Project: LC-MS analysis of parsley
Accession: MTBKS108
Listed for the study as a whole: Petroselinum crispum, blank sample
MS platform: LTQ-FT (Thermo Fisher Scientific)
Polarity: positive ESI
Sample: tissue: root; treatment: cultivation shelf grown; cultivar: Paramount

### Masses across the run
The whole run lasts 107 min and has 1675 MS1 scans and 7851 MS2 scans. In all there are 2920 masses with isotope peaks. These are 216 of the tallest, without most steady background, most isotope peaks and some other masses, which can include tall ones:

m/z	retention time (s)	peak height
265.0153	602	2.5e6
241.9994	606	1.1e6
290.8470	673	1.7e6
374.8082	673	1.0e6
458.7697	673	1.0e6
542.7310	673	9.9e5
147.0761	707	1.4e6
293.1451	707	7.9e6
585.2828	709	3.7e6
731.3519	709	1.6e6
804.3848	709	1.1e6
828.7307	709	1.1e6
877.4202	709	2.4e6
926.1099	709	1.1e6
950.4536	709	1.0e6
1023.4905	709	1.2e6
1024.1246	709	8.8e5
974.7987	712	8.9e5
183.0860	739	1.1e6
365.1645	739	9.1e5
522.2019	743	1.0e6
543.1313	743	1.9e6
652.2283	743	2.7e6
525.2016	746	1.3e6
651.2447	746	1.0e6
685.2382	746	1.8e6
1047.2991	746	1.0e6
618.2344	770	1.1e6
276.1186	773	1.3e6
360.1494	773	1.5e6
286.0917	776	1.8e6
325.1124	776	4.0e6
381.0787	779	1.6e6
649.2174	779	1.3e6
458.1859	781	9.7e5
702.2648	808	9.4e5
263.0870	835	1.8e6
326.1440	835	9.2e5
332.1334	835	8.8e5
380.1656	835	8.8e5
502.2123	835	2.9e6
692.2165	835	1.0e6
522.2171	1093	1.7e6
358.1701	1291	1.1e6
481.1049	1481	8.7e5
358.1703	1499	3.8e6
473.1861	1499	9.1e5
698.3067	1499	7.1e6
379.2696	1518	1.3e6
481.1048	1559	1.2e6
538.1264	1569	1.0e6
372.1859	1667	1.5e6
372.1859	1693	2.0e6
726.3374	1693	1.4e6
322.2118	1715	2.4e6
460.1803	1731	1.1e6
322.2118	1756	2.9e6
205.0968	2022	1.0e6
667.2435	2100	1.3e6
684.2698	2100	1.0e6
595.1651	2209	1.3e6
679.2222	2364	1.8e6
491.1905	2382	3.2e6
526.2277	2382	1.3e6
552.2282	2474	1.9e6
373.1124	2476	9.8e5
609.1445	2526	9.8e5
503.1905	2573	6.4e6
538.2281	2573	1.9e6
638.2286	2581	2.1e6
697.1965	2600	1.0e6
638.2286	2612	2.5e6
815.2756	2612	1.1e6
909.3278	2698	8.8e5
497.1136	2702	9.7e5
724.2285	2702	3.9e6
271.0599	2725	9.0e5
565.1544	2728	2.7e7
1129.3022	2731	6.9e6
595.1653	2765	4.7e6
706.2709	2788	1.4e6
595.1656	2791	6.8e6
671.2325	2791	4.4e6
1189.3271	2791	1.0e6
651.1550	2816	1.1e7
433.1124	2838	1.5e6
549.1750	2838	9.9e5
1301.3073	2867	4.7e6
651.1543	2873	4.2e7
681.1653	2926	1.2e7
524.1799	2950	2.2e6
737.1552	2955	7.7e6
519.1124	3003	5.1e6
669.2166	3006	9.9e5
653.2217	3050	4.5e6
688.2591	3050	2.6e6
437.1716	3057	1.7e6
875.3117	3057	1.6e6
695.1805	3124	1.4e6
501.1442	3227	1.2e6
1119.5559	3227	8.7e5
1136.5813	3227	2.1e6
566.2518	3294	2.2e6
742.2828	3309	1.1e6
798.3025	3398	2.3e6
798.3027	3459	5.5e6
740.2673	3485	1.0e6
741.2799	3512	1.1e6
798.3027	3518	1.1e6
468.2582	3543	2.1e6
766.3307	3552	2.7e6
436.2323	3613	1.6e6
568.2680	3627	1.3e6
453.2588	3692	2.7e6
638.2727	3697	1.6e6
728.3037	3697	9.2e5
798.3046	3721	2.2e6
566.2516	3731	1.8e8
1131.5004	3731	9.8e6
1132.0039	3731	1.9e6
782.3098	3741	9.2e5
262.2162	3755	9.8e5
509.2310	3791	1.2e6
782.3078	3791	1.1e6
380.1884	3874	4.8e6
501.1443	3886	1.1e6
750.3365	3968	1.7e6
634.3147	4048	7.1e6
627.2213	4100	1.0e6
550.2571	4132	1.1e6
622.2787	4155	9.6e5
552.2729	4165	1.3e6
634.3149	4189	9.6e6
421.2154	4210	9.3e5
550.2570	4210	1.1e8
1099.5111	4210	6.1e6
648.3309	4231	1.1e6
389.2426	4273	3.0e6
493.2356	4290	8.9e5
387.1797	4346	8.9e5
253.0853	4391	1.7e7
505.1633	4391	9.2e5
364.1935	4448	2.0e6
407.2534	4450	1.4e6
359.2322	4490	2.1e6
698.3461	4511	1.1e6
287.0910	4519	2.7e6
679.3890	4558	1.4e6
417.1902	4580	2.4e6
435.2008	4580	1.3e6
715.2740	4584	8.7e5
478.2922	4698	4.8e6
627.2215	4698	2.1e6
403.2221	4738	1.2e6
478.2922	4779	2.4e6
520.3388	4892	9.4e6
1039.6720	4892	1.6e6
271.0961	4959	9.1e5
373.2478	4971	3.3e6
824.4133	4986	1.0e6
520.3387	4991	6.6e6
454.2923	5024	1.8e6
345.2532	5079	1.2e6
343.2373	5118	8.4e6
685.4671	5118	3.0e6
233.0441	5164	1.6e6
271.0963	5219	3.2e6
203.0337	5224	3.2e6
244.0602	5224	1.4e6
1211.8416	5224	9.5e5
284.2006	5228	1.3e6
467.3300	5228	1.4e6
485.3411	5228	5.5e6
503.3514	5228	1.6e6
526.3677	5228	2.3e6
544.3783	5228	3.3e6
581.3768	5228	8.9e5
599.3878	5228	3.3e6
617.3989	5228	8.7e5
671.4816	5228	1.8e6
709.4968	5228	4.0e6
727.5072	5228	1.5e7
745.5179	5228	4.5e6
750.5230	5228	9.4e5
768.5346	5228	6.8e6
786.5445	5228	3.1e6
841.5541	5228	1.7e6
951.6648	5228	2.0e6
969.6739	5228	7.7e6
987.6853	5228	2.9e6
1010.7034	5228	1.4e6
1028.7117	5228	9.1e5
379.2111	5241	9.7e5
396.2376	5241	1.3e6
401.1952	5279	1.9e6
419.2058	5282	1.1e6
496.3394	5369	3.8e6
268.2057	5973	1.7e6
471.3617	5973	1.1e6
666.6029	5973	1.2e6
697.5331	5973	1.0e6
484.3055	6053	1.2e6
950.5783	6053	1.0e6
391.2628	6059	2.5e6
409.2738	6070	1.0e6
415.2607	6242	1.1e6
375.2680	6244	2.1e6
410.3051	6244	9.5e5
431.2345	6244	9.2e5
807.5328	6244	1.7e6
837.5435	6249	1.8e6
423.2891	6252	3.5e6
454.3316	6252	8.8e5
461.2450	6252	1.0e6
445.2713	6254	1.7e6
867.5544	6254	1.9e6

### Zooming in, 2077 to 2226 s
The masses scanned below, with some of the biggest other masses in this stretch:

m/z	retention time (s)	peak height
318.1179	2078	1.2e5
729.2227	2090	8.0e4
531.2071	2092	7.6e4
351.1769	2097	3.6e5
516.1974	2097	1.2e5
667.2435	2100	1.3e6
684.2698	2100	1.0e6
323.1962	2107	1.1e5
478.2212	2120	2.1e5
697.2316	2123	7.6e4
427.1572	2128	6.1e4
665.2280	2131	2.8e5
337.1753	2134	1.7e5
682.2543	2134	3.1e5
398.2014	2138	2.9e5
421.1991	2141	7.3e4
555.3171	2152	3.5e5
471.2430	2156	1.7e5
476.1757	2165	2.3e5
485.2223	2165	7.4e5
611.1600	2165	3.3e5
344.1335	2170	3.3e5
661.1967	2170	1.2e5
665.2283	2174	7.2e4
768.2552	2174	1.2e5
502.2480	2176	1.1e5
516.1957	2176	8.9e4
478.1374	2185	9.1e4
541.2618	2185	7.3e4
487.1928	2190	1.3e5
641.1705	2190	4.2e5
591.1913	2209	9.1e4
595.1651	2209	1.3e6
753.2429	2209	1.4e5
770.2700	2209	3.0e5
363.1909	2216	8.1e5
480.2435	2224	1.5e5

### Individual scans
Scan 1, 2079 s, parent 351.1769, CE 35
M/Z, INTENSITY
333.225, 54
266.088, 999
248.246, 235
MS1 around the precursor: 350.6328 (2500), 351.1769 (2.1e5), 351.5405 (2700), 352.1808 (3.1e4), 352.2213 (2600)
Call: Formula: undetermined. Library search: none.

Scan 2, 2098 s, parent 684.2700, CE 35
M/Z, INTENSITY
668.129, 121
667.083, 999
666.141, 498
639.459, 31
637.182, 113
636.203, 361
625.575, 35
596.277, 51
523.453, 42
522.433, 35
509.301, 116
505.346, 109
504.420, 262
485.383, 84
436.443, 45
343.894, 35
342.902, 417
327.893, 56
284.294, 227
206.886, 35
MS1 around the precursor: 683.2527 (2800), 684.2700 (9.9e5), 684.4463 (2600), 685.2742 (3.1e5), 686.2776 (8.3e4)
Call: Best ion formula, uncertain: C28H46NO18+. Some main peaks are unassigned, so the spectrum may be mixed.

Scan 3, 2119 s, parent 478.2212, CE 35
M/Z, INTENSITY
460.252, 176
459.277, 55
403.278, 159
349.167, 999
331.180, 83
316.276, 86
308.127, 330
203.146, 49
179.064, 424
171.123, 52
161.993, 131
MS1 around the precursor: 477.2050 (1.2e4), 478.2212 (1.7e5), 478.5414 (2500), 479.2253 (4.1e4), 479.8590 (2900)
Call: Small ions: 171.123 C7H15N4O+. Formula candidates: C20H36N3O8S+ 0.14. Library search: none.

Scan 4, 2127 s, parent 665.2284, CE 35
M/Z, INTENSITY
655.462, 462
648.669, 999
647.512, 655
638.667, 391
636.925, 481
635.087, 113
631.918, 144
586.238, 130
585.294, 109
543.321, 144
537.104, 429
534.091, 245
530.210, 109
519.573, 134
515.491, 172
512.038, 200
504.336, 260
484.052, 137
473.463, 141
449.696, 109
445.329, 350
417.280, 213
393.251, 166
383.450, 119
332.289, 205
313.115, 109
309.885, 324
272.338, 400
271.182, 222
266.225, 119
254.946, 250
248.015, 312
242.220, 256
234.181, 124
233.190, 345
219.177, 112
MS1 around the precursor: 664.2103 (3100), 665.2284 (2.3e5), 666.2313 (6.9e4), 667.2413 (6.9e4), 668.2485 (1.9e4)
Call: Best ion formula, uncertain: C28H41O18+. Some main peaks are unassigned, so the spectrum may be mixed.

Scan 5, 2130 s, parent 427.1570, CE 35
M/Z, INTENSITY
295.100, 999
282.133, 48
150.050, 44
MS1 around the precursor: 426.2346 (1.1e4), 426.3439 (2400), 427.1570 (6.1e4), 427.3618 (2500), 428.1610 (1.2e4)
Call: Best ion formula, uncertain: C18H28NaO10+. A better scan would help confirm this. (p = 0.70).
Assigned peaks: 295.100: C9H20NaO9+

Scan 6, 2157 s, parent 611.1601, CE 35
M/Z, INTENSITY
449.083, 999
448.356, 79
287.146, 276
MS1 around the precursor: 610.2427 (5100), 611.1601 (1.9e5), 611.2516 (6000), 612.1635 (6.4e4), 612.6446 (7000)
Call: Ion formula C27H31O16+; adduct and structure open. A better scan would help confirm this.

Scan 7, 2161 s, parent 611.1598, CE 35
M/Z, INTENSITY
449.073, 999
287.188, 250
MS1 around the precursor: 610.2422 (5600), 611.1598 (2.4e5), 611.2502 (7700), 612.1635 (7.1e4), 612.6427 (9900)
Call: Best ion formula, uncertain: C27H31O16+. A better scan would help confirm this. (p = 0.90).
Chance of each structure for C27H30O16 [M+H]+: Cyanidin-3,5-di-O-glucoside, [O-]c1cc(-c2[o+]c3cc(O)cc(OC4OC(CO)C(O)C(O)C4O)c3cc2OC2OC(CO)C(O)C(O)C2O)ccc1O, p=24% | something else, p=76%
Assigned peaks: 449.073: C20H17O12+

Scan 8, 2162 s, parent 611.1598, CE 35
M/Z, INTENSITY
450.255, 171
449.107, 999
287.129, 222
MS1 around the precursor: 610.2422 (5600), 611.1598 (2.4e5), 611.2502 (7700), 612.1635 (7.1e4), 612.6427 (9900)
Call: Ion formula C27H31O16+; adduct and structure open. (p = 0.93).
Chance of each structure: Luteolin-7,3'-di-O-glucoside, O=c1cc(-c2ccc(O)c(OC3OC(CO)C(O)C(O)C3O)c2)oc2cc(OC3OC(CO)C(O)C(O)C3O)cc(O)c12 as [M+H]+, p=7% | OCC1OC(Oc2ccc(-c3[o+]c4cc(O)cc(O)c4cc3OC3OC(CO)C(O)C(O)C3O)cc2O)C(O)C(O)C1O as [M]+, p=3% | something else, p=90%
Assigned peaks: 449.107: C21H21O11+ | 287.129: C17H19O4+

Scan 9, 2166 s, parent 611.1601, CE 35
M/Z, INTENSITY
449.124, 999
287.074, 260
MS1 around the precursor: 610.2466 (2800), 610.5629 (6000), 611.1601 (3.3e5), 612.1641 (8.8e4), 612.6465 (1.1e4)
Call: [M]+ of C27H31O16; a weak lead is Cyanidin-3,5-di-O-glucoside, [O-]c1cc(-c2[o+]c3cc(O)cc(OC4OC(CO)C(O)C(O)C4O)c3cc2OC2OC(CO)C(O)C(O)C2O)ccc1O or something close to it. A better scan would help confirm this. (p = 0.60).
Chance of each structure: Cyanidin-3,5-di-O-glucoside, [O-]c1cc(-c2[o+]c3cc(O)cc(OC4OC(CO)C(O)C(O)C4O)c3cc2OC2OC(CO)C(O)C(O)C2O)ccc1O as [M]+, p=16% | kaempferol 3,7-di-O-glucoside, O=c1c(OC2OC(CO)C(O)C(O)C2O)c(-c2ccc(O)cc2)oc2cc(OC3OC(CO)C(O)C(O)C3O)cc(O)c12 as [M+H]+, p=9% | Luteolin-7,3'-di-O-glucoside, O=c1cc(-c2ccc(O)c(OC3OC(CO)C(O)C(O)C3O)c2)oc2cc(OC3OC(CO)C(O)C(O)C3O)cc(O)c12 as [M+H]+, p=4% | something else, p=71%
Assigned peaks: 449.124: C25H21O8+

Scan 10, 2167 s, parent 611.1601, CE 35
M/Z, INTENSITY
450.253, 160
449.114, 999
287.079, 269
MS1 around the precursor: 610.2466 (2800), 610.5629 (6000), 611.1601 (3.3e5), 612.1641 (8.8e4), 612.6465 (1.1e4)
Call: Ion formula C27H31O16+; adduct and structure open.

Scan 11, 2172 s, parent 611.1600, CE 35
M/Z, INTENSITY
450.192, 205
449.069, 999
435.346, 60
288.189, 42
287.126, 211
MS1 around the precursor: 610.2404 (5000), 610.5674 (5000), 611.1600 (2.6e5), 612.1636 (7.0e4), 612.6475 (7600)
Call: Best ion formula, uncertain: C27H31O16+. A better scan would help confirm this.

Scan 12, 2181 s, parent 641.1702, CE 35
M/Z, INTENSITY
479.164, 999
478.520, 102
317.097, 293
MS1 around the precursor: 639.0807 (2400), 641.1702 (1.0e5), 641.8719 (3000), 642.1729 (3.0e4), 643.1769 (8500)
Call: Ion formula C28H33O17+; adduct and structure open. A better scan would help confirm this.

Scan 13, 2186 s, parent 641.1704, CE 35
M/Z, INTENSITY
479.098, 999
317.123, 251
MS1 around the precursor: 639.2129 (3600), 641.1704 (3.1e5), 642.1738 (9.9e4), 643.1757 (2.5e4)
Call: Best ion formula, uncertain: C28H33O17+. A better scan would help confirm this. (p = 0.69).
Assigned peaks: 479.098: C25H19O10+ | 317.123: C14H21O8+

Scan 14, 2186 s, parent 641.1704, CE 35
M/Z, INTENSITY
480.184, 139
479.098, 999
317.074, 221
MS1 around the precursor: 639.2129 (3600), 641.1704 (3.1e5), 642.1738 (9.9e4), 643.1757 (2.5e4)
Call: Best ion formula, uncertain: C28H33O17+. A better scan would help confirm this. (p = 0.69).
Assigned peaks: 479.098: C25H19O10+

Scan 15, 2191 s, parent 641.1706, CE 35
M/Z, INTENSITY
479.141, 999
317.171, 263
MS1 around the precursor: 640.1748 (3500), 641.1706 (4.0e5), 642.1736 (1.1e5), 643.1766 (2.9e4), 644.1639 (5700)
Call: Ion formula C28H33O17+; adduct and structure open. A better scan would help confirm this. (p = 0.90).
Chance of each structure for C28H33O17 [M]+: Petunidin 3,5-O-diglucoside, COc1cc(-c2[o+]c3cc(O)cc(OC4OC(CO)C(O)C(O)C4O)c3cc2OC2OC(CO)C(O)C(O)C2O)cc(O)c1O, p=24% | COc1cc(-c2[o+]c3cc(OC4OC(CO)C(O)C(O)C4O)cc(O)c3cc2OC2OC(CO)C(O)C(O)C2O)cc(O)c1O, p=3% | something else, p=73%
Assigned peaks: 479.141: C19H27O14+

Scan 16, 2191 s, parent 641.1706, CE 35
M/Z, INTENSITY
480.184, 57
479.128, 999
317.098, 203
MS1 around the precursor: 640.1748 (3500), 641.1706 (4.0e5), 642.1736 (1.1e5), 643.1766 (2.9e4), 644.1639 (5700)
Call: Ion formula C28H33O17+; adduct and structure open. A better scan would help confirm this.

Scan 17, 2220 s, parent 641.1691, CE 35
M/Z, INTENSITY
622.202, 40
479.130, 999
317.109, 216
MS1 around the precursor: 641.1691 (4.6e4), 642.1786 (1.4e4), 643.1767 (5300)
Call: Best ion formula, uncertain: C28H33O17+. A better scan would help confirm this.

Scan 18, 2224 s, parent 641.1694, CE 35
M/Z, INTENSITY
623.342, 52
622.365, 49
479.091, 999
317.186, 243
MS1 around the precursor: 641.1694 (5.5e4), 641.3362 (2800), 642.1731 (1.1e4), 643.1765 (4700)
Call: Best ion formula, uncertain: C28H33O17+. A better scan would help confirm this. Some main peaks are unassigned, so the spectrum may be mixed.

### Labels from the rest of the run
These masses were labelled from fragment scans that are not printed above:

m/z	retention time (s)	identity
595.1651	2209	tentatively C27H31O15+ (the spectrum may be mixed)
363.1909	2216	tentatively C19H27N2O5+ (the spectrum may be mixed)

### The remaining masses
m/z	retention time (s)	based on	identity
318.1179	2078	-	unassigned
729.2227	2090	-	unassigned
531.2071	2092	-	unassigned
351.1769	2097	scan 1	unassigned
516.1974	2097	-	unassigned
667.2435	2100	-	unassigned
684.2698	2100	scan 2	tentatively C28H46NO18+ (the spectrum may be mixed)
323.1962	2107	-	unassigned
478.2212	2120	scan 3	unassigned
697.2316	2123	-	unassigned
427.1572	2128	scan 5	tentatively C18H28NaO10+
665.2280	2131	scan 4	tentatively C28H41O18+ (the spectrum may be mixed)
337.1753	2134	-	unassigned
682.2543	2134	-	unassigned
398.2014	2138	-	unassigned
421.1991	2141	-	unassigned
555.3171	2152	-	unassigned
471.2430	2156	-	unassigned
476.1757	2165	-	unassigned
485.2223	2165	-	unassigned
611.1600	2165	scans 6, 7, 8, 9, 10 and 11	tentatively Cyanidin-3,5-di-O-glucoside or an isomer, C27H31O16 [M]+
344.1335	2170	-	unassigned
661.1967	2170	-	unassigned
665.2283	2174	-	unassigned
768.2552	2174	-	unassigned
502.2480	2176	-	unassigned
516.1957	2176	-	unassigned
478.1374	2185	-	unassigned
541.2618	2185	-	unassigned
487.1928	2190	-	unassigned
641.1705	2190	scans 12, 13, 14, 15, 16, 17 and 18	probably C28H33O17+
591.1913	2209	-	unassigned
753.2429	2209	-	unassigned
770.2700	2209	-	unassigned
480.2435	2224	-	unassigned